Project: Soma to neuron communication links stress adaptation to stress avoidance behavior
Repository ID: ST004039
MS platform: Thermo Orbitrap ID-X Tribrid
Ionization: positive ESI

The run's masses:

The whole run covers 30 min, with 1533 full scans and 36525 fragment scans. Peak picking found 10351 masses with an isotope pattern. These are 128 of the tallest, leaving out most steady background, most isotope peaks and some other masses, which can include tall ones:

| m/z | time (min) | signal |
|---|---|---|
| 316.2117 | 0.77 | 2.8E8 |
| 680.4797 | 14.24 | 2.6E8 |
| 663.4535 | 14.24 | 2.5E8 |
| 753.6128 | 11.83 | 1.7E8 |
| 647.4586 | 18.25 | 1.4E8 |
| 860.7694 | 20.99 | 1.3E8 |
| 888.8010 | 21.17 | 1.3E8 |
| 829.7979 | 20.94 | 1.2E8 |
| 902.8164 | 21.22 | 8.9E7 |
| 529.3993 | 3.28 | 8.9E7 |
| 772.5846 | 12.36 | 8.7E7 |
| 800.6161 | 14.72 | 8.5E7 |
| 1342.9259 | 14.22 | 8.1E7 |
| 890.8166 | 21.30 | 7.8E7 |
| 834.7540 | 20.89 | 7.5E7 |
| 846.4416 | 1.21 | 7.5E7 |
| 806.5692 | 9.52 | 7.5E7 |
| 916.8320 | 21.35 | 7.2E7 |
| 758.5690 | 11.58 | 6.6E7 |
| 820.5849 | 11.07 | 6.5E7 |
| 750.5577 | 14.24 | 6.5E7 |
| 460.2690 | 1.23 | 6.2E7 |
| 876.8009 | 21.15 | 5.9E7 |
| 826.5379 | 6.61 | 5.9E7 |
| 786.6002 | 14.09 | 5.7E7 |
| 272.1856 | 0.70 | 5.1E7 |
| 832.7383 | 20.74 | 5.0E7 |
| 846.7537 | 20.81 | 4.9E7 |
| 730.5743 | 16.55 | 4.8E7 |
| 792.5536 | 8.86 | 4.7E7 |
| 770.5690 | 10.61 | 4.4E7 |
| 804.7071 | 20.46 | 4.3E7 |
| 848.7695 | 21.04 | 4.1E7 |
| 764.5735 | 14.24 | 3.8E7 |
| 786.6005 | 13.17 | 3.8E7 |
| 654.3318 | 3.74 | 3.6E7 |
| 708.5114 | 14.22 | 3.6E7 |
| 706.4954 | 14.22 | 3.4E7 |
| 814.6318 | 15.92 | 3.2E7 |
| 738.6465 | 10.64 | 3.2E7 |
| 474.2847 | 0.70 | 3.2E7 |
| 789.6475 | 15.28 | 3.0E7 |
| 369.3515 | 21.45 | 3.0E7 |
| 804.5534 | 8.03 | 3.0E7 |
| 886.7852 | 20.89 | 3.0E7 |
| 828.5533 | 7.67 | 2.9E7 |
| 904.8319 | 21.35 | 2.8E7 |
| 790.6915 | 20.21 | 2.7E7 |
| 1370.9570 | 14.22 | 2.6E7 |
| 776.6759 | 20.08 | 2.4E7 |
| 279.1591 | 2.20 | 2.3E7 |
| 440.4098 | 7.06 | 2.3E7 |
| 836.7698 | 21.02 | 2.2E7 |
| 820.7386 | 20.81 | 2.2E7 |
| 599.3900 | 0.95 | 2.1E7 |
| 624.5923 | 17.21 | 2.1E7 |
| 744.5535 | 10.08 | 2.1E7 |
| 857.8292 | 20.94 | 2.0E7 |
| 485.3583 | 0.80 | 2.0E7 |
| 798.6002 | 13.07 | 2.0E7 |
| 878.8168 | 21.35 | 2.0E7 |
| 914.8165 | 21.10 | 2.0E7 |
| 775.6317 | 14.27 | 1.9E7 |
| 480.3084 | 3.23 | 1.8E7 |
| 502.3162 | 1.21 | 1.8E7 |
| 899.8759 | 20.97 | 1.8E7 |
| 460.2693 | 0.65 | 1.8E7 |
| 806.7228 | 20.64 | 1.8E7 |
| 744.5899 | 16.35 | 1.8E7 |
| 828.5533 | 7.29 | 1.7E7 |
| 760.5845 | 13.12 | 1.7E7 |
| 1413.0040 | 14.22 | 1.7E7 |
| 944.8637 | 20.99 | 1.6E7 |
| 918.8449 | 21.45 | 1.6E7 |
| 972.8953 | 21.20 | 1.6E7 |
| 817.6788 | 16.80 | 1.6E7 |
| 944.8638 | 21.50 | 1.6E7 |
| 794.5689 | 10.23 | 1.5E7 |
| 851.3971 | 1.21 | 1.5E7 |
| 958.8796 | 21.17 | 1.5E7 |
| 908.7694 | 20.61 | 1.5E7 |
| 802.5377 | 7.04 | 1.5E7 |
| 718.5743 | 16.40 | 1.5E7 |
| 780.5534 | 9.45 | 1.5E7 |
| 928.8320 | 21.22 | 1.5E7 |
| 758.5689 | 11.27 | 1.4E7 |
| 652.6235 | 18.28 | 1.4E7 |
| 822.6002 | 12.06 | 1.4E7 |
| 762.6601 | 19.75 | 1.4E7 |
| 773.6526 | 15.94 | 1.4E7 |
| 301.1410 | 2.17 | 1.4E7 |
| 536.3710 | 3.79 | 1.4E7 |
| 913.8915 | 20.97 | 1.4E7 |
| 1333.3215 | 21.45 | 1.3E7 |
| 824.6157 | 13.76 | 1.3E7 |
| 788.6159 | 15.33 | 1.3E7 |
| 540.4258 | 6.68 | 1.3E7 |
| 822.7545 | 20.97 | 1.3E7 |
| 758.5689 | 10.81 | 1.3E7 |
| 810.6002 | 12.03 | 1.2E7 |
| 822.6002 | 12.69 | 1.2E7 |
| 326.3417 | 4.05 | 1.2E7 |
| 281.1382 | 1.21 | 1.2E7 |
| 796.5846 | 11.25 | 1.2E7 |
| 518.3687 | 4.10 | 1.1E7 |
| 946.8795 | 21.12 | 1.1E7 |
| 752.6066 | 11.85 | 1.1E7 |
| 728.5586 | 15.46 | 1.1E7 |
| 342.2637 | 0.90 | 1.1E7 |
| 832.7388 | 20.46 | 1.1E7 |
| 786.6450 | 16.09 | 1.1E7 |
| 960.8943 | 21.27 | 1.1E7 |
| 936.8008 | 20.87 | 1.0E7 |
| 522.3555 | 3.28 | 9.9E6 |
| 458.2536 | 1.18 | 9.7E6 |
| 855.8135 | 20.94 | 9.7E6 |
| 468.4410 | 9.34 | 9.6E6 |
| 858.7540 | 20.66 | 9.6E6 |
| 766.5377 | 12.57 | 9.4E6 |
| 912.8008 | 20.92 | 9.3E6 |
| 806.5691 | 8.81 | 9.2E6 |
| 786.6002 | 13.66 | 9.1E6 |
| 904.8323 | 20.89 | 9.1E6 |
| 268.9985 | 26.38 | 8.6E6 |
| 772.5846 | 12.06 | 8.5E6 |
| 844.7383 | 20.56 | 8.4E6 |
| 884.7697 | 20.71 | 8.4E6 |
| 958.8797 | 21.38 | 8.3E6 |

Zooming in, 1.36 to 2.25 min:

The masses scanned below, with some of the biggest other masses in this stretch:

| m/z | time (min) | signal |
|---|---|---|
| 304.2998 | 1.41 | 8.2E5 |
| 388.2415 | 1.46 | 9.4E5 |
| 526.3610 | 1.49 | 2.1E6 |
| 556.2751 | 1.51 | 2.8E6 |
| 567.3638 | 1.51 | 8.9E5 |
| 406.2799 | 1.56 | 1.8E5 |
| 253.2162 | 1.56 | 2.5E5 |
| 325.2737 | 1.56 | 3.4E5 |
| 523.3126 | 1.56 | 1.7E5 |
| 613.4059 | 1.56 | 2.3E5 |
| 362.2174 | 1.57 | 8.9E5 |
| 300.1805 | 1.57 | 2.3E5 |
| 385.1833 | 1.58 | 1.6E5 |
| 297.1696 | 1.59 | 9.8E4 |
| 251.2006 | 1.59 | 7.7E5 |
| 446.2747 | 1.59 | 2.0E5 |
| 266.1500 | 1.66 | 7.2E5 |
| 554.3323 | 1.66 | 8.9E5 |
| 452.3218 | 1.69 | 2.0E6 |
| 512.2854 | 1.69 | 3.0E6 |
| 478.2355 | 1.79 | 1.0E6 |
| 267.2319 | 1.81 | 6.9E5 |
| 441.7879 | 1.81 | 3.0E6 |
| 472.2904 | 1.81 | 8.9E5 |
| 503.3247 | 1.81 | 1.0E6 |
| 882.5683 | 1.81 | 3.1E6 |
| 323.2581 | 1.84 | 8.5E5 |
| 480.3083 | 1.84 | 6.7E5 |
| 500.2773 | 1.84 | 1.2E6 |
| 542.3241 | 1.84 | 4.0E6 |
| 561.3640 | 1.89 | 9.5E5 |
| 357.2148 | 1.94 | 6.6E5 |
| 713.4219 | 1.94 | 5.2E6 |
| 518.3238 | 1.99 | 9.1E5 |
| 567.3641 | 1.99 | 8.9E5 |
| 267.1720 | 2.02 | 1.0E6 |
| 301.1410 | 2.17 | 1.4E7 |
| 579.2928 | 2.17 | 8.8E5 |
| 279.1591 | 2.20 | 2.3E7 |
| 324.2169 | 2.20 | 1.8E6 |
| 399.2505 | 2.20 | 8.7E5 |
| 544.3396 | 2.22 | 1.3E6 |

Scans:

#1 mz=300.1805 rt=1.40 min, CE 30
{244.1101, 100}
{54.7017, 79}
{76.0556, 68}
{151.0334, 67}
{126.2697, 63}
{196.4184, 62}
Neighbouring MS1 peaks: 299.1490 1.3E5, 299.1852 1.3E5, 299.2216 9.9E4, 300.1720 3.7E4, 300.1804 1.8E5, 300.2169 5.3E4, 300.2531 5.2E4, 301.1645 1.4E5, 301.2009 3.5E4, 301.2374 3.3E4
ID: Ion formula probably C15H26NO5+. A better scan would help confirm this. Some main peaks are unassigned, so the spectrum may be mixed. The spectrum may be mixed.

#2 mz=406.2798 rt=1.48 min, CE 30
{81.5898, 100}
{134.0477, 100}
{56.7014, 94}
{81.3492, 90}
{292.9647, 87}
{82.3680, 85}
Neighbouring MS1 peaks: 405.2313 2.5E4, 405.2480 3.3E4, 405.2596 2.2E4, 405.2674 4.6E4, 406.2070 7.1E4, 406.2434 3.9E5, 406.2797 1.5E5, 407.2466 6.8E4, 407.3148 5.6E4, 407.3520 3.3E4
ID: Ion formula probably C20H40NO7+. A better scan would help confirm this. Some main peaks are unassigned, so the spectrum may be mixed. The spectrum may be mixed.

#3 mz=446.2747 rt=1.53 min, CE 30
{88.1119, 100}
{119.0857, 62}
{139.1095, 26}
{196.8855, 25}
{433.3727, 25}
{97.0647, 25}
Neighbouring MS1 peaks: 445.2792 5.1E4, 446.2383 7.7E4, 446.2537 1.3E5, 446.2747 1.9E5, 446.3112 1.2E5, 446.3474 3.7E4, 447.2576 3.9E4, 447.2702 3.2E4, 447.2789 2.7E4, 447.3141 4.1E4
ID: Likely formula C22H39NO8 ([M+H]+, ion C22H40NO8+). A better scan would help confirm this. The spectrum may be mixed.
Peak formulas, by exact mass:
119.0857 = C9H11+
97.0647 = C6H9O+
88.1119 = C5H14N+

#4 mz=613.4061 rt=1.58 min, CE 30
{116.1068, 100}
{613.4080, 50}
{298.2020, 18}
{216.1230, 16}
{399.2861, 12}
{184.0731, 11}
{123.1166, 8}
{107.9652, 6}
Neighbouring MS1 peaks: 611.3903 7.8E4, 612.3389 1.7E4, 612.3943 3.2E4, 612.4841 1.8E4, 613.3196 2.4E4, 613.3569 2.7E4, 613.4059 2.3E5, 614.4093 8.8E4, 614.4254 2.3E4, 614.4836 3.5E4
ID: Likely formula C32H56N2O9 ([M+H]+, ion C32H57N2O9+). A better scan would help confirm this.
Peak formulas, by exact mass:
613.4080 = C32H57N2O9+ (precursor)
216.1230 = C10H18NO4+
123.1166 = C9H15+
116.1068 = C6H14NO+

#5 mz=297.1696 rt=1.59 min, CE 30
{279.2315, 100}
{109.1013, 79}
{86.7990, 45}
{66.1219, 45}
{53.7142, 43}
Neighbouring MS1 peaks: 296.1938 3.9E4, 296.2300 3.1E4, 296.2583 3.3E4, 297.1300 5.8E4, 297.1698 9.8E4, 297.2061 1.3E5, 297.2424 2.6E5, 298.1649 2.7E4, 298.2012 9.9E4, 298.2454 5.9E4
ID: Ion formula probably C16H25O5+. Another ion of the same compound would help confirm this. Some main peaks are unassigned, so the spectrum may be mixed. The spectrum may be mixed.

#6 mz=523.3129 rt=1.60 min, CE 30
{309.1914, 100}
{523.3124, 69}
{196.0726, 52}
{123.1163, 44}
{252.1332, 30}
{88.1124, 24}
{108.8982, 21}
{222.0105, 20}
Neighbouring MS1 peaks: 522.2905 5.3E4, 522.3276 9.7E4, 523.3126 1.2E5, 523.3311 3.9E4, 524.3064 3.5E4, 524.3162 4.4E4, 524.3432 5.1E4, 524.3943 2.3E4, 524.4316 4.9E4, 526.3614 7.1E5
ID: Low-mass fragments fit 123.1163 C9H15+, 88.1124 C5H14N+. No confident formula. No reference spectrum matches.

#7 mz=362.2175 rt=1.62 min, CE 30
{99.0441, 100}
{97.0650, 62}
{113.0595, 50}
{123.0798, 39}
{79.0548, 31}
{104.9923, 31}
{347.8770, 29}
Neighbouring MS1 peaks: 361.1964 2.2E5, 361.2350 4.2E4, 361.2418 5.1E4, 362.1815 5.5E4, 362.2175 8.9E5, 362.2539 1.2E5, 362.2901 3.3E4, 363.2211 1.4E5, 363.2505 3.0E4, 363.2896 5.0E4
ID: The ion is C17H32NO7+. A better scan would help confirm this.
Peak formulas, by exact mass:
123.0798 = C8H11O+
113.0595 = C6H9O2+
99.0441 = C5H7O2+
97.0650 = C6H9O+
79.0548 = C6H7+
Chance of each structure for C17H28O7 [M+NH4]+:
[6-oxo-6-(2-prop-2-enoyloxyethoxy)hexyl] 6-hydroxyhexanoate, C=CC(=O)OCCOC(=O)CCCCCOC(=O)CCCCCO (24%)
other (76%)

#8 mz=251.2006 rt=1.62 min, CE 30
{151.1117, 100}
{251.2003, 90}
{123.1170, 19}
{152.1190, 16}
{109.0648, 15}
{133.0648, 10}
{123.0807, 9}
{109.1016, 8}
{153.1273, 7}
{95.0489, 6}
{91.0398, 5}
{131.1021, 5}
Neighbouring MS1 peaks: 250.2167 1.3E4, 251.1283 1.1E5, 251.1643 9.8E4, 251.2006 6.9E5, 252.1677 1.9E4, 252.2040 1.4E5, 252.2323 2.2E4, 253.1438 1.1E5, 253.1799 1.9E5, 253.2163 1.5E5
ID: The ion is C16H27O2+.
Peak formulas, by exact mass:
251.2003 = C16H27O2+ (precursor)
153.1273 = C10H17O+ (C6H10O lost)
151.1117 = C10H15O+
133.0648 = C9H9O+
123.1170 = C9H15+
123.0807 = C8H11O+
109.1016 = C8H13+
109.0648 = C7H9O+
95.0489 = C6H7O+

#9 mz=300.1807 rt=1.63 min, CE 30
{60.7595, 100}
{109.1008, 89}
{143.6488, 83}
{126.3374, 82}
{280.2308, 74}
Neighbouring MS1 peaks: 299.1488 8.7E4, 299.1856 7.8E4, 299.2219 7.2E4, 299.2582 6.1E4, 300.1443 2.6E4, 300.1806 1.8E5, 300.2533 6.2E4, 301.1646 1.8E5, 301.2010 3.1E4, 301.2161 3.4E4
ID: The ion is C15H26NO5+. Another ion of the same compound would help confirm this. Some main peaks are unassigned, so the spectrum may be mixed. The spectrum may be mixed.

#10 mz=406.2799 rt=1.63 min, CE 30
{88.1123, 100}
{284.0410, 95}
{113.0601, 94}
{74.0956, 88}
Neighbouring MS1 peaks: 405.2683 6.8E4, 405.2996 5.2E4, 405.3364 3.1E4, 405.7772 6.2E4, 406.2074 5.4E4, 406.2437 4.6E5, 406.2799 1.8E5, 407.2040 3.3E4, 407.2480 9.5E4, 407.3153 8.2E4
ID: Ion formula probably C20H40NO7+. A better scan would help confirm this. The spectrum may be mixed.
Peak formulas, by exact mass:
113.0601 = C6H9O2+
88.1123 = C5H14N+
74.0956 = C4H12N+

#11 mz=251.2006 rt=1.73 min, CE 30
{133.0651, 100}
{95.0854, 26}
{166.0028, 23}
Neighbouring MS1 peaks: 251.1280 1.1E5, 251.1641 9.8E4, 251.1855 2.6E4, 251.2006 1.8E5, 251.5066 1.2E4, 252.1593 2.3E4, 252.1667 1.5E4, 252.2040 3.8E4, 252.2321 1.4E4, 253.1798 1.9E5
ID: Ion formula probably C16H27O2+. The spectrum may be mixed.
Peak formulas, by exact mass:
133.0651 = C9H9O+
95.0854 = C7H11+

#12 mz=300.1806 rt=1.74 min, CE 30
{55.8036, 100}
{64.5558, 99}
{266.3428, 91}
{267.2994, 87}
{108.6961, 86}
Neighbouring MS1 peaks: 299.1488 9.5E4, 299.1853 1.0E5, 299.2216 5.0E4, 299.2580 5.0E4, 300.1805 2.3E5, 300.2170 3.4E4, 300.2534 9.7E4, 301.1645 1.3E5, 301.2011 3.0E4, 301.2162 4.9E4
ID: The ion is C15H26NO5+. A better scan would help confirm this. Some main peaks are unassigned, so the spectrum may be mixed.

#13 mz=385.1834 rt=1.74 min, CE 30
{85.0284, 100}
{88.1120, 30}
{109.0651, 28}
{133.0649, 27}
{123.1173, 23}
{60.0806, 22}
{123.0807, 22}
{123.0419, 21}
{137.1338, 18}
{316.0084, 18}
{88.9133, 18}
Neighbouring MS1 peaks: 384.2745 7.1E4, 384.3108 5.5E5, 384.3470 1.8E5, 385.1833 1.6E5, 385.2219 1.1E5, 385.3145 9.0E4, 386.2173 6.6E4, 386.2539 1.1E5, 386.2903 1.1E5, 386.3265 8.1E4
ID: Low-mass fragments fit 123.0807 C8H11O+, 88.1120 C5H14N+, 85.0284 C4H5O2+, 60.0806 C3H10N+. Commonly read as 85.0284 (the acylcarnitine marker), though other structures fit. No confident formula. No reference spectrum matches. The spectrum may be mixed.

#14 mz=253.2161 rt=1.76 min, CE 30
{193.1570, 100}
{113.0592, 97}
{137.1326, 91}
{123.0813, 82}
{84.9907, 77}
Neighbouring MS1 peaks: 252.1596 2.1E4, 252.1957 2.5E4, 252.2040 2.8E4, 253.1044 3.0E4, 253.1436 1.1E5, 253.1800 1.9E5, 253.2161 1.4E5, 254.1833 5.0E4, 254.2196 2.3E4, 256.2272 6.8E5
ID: Ion formula probably C16H29O2+. The spectrum may be mixed.
Peak formulas, by exact mass:
137.1326 = C10H17+
123.0813 = C8H11O+
113.0592 = C6H9O2+
Chance of each structure for C16H28O2 [M+H]+:
3,7-Dimethyl-2,6-octadienyl hexanoate, CCCCCC(=O)OCC=C(C)CCC=C(C)C (25%)
Linalyl hexanoate, C=CC(C)(CCC=C(C)C)OC(=O)CCCCC (4%)
other (71%)

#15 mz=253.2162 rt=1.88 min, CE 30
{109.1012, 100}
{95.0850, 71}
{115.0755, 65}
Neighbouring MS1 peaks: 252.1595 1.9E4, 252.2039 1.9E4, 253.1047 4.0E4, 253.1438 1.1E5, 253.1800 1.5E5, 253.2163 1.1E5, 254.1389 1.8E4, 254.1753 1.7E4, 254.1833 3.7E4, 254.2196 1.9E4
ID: The ion is C16H29O2+.
Peak formulas, by exact mass:
115.0755 = C6H11O2+
109.1012 = C8H13+
95.0850 = C7H11+

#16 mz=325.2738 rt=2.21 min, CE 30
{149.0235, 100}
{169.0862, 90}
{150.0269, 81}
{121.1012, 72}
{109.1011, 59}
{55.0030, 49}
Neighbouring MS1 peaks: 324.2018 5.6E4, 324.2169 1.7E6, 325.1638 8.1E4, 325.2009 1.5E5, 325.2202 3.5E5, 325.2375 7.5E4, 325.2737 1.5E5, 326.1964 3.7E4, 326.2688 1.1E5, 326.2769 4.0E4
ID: Ion formula probably C20H37O3+. A better scan would help confirm this. The spectrum may be mixed.

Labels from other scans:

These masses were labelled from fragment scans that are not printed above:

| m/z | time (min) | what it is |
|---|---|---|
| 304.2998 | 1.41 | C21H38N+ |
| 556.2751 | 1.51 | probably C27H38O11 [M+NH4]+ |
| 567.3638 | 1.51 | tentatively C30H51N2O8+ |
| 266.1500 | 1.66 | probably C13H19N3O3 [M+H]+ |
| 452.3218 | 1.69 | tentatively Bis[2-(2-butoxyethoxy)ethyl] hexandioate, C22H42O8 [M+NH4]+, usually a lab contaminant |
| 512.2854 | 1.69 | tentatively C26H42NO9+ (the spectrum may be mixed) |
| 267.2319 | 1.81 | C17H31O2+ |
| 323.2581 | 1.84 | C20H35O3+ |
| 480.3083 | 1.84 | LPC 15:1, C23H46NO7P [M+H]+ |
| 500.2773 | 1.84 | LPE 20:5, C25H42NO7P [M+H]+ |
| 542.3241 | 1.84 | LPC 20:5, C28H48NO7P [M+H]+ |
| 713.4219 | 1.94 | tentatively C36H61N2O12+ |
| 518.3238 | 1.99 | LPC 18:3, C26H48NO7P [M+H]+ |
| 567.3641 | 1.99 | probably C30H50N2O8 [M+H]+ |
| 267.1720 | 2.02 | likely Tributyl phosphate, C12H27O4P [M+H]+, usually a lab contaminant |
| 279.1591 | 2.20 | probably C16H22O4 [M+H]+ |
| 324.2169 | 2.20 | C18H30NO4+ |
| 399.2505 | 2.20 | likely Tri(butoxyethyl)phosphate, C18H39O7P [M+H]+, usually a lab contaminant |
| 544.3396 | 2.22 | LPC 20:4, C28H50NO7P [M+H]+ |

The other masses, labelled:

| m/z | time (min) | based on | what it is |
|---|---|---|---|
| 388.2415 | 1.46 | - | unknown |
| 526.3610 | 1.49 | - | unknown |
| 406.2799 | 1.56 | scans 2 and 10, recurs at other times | tentatively C20H40NO7+ (the spectrum may be mixed) (perhaps background, or a peak's tail) |
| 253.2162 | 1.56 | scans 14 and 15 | tentatively C16H29O2+ (the spectrum may be mixed) |
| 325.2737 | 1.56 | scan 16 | tentatively C20H37O3+ (the spectrum may be mixed) |
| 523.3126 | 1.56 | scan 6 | unknown |
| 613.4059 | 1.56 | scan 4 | probably C32H56N2O9 [M+H]+ |
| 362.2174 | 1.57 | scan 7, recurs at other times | probably C17H32NO7+ (perhaps background, or a peak's tail) |
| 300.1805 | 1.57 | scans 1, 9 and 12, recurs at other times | tentatively C15H26NO5+ (the spectrum may be mixed) (perhaps background, or a peak's tail) |
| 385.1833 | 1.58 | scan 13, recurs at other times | unknown (perhaps background, or a peak's tail) |
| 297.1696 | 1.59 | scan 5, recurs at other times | tentatively C16H25O5+ (the spectrum may be mixed) (perhaps background, or a peak's tail) |
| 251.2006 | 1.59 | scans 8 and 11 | C16H27O2+ |
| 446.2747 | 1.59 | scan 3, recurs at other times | probably C22H39NO8 [M+H]+ (the spectrum may be mixed) (perhaps background, or a peak's tail) |
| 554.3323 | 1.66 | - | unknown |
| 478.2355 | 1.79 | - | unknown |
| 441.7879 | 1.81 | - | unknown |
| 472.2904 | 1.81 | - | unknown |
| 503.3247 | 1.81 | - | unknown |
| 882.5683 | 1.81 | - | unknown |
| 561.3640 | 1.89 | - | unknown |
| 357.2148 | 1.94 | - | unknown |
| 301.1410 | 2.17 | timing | probably [M+Na]+ of the molecule that gives 279.1591 (C16H22O4) |
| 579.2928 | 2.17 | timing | probably [2M+Na]+ of the molecule that gives 279.1591 (C16H22O4) |

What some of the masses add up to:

- At 2.20 min, 3 masses probably come from one molecule, C16H22O4: 279.1591 [M+H]+, 301.1410 [M+Na]+ and 579.2928 [2M+Na]+.